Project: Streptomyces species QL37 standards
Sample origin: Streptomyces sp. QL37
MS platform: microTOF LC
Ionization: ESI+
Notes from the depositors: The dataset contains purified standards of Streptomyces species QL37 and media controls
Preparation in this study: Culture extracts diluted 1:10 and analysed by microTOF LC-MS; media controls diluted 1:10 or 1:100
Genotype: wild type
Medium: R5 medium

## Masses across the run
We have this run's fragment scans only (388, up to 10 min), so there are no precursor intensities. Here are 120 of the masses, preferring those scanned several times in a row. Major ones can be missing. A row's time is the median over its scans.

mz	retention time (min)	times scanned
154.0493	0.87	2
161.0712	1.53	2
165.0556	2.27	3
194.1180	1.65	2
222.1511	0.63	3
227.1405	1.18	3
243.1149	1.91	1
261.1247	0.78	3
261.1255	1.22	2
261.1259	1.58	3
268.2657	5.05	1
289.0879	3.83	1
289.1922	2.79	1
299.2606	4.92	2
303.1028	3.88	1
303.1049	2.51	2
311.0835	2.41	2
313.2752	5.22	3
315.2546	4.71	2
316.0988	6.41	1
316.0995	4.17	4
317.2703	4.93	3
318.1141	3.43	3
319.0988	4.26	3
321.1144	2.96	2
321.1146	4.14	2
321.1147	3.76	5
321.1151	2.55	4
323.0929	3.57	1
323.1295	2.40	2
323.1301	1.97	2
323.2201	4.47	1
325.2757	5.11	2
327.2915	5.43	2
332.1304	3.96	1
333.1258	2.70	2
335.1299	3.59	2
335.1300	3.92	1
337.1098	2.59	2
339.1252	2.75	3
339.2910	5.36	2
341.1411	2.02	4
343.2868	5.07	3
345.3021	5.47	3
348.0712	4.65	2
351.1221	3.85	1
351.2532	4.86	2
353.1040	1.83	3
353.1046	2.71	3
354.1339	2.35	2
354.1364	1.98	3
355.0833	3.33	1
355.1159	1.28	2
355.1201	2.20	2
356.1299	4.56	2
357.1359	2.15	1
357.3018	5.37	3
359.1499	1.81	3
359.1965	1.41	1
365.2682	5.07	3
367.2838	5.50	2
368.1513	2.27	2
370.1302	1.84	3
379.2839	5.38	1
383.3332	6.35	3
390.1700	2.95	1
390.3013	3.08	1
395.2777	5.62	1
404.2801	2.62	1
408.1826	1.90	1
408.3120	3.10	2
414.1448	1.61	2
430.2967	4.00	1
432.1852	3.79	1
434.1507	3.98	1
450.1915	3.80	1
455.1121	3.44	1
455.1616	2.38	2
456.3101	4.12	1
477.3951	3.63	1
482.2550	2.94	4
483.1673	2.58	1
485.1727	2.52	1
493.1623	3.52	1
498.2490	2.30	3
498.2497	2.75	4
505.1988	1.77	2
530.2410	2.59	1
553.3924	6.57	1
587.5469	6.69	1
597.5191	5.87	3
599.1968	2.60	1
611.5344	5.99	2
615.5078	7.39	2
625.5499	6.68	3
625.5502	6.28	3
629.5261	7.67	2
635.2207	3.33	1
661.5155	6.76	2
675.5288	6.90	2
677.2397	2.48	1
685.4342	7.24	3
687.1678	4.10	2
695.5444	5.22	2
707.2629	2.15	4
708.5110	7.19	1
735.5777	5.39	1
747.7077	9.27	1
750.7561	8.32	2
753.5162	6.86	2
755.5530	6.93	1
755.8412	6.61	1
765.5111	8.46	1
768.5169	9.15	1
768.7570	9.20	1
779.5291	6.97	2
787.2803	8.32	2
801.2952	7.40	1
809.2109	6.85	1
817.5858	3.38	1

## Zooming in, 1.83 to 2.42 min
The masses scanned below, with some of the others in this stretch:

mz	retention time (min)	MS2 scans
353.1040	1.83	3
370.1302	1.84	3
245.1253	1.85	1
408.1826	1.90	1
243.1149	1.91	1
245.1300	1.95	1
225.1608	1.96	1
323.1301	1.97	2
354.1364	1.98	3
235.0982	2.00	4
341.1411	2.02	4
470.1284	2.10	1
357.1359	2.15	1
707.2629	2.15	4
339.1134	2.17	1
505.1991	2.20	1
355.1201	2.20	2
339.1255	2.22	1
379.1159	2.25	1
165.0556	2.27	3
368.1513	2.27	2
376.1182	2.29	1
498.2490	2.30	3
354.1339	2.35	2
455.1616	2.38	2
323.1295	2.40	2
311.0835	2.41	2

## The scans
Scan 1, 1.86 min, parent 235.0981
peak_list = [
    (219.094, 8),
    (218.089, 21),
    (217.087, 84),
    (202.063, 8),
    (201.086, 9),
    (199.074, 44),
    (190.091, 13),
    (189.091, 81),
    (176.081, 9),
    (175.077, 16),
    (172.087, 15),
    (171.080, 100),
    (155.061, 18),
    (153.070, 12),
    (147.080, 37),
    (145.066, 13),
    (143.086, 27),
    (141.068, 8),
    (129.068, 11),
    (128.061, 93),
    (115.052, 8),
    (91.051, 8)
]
Assigned ions: 217.087 C13H13O3+, 199.074 C13H11O2+, 189.091 C12H13O2+, 171.080 C12H11O+. Likely formula C13H14O4 ([M+H]+, ion C13H15O4+).

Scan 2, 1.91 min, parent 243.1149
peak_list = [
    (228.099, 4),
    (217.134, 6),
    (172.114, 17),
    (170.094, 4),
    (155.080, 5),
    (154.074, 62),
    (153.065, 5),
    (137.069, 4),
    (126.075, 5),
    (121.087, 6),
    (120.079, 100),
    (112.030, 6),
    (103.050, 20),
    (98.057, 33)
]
Fragment formulas: 153.065 C7H9N2O2+, 120.079 C8H10N+, 103.050 C3H7N2O2+. Likely formula C14H14N2O2 ([M+H]+, ion C14H15N2O2+). Class: Carboxylic acids and derivatives.

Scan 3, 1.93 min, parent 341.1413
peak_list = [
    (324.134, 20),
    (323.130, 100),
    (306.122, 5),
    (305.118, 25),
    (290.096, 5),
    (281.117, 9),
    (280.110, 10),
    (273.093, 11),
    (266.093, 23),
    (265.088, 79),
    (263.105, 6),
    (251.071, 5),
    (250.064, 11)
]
Fragment formulas: 323.130 C20H19O4+, 305.118 C20H17O3+, 265.088 C17H13O3+. Ion formula C20H21O5+; adduct and structure open.

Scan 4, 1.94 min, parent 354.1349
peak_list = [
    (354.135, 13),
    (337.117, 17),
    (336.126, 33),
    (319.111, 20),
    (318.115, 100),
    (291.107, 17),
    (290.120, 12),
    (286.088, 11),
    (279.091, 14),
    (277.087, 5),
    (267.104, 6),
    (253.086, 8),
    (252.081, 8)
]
Losses from the precursor: CH2O2 + H2O to 290.120. Formula candidates: C19H21N3O2P+ 0.17.

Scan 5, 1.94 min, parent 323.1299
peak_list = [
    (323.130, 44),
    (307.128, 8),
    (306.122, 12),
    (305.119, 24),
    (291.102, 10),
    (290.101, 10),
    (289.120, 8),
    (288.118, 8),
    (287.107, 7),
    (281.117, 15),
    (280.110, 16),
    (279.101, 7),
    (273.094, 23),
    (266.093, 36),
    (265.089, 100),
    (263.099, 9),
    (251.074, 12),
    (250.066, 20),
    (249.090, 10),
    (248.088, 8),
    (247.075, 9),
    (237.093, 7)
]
Peaks explained: 305.119 C20H17O3+, 273.094 C19H13O2+, 265.089 C17H13O3+. Ion formula C20H19O4+; adduct and structure open.

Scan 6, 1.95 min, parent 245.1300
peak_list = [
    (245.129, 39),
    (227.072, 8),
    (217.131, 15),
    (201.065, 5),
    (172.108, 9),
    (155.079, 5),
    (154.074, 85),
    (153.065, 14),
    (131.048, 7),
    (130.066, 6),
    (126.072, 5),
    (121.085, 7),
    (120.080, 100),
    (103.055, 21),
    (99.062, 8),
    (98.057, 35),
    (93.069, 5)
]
Fragments: 217.131 C13H17N2O+, 153.065 C7H9N2O2+, 120.080 C8H10N+, 103.055 C8H7+. Likely cyclo(L-Phe-D-Pro), O=C1NC(Cc2ccccc2)C(=O)N2CCCC12 or a close isomer (C14H16N2O2, [M+H]+). Class: Carboxylic acids and derivatives.

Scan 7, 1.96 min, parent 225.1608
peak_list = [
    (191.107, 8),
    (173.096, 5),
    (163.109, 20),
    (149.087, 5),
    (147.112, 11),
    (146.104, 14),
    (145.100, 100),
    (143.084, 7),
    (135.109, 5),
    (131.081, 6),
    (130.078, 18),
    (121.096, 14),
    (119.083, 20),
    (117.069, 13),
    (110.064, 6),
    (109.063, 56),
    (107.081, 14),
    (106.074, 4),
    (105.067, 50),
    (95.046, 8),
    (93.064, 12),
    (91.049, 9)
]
Losses from the precursor: C6H6 to 147.112. Assigned ions: 145.100 C11H13+, 121.096 C4H13N2O2+, 119.083 C4H11N2O2+, 117.069 C9H9+, 107.081 C3H11N2O2+, 105.067 C3H9N2O2+. Best ion formula, uncertain: C12H21N2O2+.

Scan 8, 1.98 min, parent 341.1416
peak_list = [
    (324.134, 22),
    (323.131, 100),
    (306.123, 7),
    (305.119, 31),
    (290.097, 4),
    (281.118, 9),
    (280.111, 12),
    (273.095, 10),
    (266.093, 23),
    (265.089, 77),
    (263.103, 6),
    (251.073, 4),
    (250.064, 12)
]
Assigned ions: 323.131 C20H19O4+, 305.119 C20H17O3+, 281.118 C18H17O3+, 265.089 C17H13O3+, 251.073 C16H11O3+. Ion formula C20H21O5+; adduct and structure open.

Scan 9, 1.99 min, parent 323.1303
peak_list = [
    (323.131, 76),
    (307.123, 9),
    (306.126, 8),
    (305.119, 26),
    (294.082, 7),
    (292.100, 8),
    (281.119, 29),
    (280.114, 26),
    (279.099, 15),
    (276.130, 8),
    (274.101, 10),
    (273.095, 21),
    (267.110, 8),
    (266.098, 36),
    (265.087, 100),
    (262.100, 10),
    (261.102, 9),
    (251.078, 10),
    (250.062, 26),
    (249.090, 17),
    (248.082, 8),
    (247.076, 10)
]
Fragments: 281.119 C18H17O3+, 265.087 C17H13O3+. Ion formula C20H19O4+; adduct and structure open.

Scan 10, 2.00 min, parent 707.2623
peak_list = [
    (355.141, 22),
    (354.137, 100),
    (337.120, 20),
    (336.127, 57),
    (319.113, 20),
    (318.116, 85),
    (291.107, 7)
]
Best ion formula, uncertain: C40H39N2O10+.

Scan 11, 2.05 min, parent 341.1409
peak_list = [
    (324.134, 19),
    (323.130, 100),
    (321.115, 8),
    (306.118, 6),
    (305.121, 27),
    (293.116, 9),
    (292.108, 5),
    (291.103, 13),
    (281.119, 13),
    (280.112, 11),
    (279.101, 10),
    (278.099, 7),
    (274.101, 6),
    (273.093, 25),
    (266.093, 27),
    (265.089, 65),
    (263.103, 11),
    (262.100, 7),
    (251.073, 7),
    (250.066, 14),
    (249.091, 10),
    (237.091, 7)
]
Losses from the precursor: H2O to 323.130, C2H4O2 to 281.119. Assigned product ions: 323.130 C20H19O4+, 291.103 C19H15O3+, 273.093 C19H13O2+, 265.089 C17H13O3+. Likely formula C20H20O5 ([M+H]+, ion C20H21O5+).
Ranked candidates for C20H20O5 [M+H]+: 0.27 Hydranthomycin, COc1cccc2c1C(O)c1ccc3c(c1C2O)C(=O)CC(C)(O)C3 | 0.04 Rubiginone L, COc1cccc2c1C(=O)c1ccc3c(c1C2O)C(O)CC(C)C3O | 0.04 COc1cccc2c1Cc1c(O)cc3c(c1C2=O)C(O)CC(C)(O)C3 | 0.65 none of these

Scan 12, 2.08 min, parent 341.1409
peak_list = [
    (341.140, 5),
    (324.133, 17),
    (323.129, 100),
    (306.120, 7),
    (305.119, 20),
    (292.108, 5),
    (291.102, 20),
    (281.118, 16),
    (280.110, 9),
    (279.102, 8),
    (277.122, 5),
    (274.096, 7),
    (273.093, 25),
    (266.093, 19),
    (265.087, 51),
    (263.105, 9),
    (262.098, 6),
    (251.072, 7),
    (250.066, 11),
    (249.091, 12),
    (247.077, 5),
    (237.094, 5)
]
Ion formula C20H21O5+; adduct and structure open.

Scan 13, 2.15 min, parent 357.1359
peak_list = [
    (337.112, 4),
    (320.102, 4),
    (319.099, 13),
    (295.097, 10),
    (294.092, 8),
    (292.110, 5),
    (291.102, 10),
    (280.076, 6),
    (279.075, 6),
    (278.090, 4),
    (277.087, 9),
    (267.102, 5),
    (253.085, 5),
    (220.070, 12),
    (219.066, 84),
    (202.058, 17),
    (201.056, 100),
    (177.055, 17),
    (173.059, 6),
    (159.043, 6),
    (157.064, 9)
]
Peaks explained: 291.102 C19H15O3+, 219.066 C12H11O4+, 201.056 C12H9O3+, 177.055 C10H9O3+. Best ion formula, uncertain: C20H21O6+.

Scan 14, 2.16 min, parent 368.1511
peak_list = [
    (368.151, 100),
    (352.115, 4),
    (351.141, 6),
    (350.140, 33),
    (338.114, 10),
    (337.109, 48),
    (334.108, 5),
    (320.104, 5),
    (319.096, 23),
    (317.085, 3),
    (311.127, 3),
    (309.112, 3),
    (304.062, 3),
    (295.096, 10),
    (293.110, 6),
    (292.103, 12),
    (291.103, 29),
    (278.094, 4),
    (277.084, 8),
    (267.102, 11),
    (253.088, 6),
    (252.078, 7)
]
Peaks explained: 350.140 C21H20NO4+, 337.109 C20H17O5+, 319.096 C20H15O4+, 291.103 C19H15O3+. Best ion formula, uncertain: C21H22NO5+.

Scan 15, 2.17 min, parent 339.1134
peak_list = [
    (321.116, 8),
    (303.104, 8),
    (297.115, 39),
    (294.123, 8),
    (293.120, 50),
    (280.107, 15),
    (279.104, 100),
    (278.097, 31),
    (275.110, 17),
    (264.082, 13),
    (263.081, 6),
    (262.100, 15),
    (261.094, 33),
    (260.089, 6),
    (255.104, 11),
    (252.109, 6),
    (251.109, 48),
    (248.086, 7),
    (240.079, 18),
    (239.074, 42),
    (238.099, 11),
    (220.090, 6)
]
Losses from the precursor: C2H5NO2 to 264.082. Formula candidates: C12H24N2O5PS+ 0.37.

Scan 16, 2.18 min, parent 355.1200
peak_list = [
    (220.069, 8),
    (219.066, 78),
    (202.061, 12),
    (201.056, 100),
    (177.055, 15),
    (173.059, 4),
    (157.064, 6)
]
Assigned ions: 219.066 C12H11O4+, 201.056 C12H9O3+, 177.055 C10H9O3+. Likely formula C20H18O6 ([M+H]+, ion C20H19O6+).

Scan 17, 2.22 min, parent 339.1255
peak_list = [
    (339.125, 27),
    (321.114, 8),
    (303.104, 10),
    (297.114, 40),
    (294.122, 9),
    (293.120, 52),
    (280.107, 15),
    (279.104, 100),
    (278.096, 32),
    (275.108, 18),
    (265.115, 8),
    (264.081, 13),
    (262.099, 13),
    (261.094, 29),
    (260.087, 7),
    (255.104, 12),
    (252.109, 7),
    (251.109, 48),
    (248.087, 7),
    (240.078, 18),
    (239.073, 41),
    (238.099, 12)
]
Fragments: 297.114 C18H17O4+, 293.120 C19H17O3+, 279.104 C18H15O3+, 251.109 C17H15O2+. Likely formula C20H18O5 ([M+H]+, ion C20H19O5+).
Ranked candidates for C20H18O5 [M+H]+: 0.33 COc1cccc2c1C1Oc3ccc4c(c3C2O1)C(=O)CC(C)(O)C4 | 0.08 COc1cccc2c1C1OC2C23OC12C=CC1=C3C(=O)CC(C)(O)C1 | 0.07 12-deoxo-12-hydroxy-8-O-methyltetrangomycin, COc1cccc2c1C(=O)c1ccc3c(c1C2O)C(=O)CC(C)(O)C3 | 0.52 none of these

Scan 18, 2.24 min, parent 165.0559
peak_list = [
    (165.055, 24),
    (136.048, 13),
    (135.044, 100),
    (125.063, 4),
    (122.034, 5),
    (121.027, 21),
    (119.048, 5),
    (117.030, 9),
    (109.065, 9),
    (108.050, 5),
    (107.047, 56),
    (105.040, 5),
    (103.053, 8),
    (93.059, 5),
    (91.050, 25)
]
Assigned product ions: 135.044 C8H7O2+, 121.027 C7H5O2+. Ion formula C9H9O3+; adduct and structure open.

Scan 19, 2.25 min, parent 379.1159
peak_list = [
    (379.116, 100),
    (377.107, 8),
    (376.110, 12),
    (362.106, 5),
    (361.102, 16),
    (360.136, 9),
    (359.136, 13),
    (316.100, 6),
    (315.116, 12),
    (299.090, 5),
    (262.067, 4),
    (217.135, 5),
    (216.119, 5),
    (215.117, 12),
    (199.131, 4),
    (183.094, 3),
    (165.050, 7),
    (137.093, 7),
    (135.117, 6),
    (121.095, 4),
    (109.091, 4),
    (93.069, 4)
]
Losses from the precursor: H2O to 361.102. Best ion formula, uncertain: C20H20NaO6+. Another ion of the same compound would help confirm this.

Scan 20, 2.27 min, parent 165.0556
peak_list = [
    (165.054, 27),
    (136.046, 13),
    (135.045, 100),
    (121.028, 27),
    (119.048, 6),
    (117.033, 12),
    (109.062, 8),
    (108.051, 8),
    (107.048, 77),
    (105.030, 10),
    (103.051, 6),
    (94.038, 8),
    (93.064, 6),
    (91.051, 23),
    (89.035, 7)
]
Peaks explained: 135.045 C8H7O2+, 121.028 C7H5O2+, 119.048 C8H7O+, 117.033 C8H5O+, 107.048 C7H7O+. Ion formula C9H9O3+; adduct and structure open.

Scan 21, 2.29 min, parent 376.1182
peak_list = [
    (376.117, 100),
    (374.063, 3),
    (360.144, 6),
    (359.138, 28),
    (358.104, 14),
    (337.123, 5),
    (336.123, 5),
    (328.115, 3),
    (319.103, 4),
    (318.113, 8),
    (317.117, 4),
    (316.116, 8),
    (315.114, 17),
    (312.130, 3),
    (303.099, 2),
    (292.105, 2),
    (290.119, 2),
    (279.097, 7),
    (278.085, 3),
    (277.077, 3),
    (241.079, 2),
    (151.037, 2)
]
Losses from the precursor: H2O to 358.104, CH4S to 328.115.

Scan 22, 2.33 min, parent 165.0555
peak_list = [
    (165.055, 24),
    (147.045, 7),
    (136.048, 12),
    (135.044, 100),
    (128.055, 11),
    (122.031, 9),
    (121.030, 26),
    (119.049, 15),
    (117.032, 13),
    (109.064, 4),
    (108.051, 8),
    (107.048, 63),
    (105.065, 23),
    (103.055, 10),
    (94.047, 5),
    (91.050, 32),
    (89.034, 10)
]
Assigned product ions: 135.044 C8H7O2+, 121.030 C7H5O2+, 119.049 C8H7O+, 117.032 C8H5O+, 107.048 C7H7O+, 103.055 C8H7+. Ion formula C9H9O3+; adduct and structure open.

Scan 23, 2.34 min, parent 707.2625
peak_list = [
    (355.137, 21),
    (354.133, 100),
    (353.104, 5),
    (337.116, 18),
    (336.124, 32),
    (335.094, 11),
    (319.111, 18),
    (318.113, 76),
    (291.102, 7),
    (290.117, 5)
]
Assigned ions: 354.133 C20H20NO5+, 336.124 C20H18NO4+, 318.113 C20H16NO3+. Best ion formula, uncertain: C40H39N2O10+.

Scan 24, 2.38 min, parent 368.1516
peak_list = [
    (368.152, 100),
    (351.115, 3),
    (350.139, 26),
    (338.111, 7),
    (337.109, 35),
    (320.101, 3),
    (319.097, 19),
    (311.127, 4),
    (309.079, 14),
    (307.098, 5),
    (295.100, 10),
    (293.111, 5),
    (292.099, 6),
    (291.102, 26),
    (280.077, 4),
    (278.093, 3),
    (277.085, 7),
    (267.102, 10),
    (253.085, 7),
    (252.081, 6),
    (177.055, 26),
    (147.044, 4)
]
Best ion formula, uncertain: C21H22NO5+.

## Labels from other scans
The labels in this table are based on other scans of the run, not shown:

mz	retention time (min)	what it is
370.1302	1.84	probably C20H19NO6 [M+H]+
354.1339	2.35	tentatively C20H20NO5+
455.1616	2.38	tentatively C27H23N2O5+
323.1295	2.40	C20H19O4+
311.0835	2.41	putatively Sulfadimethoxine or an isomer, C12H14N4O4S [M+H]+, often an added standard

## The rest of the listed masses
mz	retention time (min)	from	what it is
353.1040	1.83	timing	probably [M+H-NH3]+ of the molecule that gives 370.1302 (C20H19NO6)
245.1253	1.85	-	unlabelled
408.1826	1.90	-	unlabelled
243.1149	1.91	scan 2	probably C14H14N2O2 [M+H]+
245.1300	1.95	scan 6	likely cyclo(L-Phe-D-Pro) or an isomer, C14H16N2O2 [M+H]+
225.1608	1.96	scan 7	tentatively C12H21N2O2+
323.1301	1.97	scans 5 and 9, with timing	probably [M+H-H2O]+ of the molecule that gives 341.1411 (C20H20O5)
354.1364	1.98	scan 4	unlabelled
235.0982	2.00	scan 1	probably C13H14O4 [M+H]+
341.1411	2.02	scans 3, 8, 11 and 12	probably C20H20O5 [M+H]+
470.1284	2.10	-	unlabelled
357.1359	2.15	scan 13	tentatively C20H21O6+
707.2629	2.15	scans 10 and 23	tentatively C40H39N2O10+
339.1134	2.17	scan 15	unlabelled
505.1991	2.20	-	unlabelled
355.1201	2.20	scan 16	probably C20H18O6 [M+H]+
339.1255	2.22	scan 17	probably C20H18O5 [M+H]+
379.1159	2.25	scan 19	tentatively C20H20NaO6+
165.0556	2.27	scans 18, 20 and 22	C9H9O3+
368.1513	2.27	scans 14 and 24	tentatively C21H22NO5+
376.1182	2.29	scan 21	unlabelled
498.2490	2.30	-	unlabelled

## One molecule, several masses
- At 1.84 min, 2 masses probably come from one molecule, C20H19NO6: 370.1302 [M+H]+ and 353.1040 [M+H-NH3]+.
- At 2.02 min, 2 masses probably come from one molecule, C20H20O5: 341.1411 [M+H]+ and 323.1301 [M+H-H2O]+.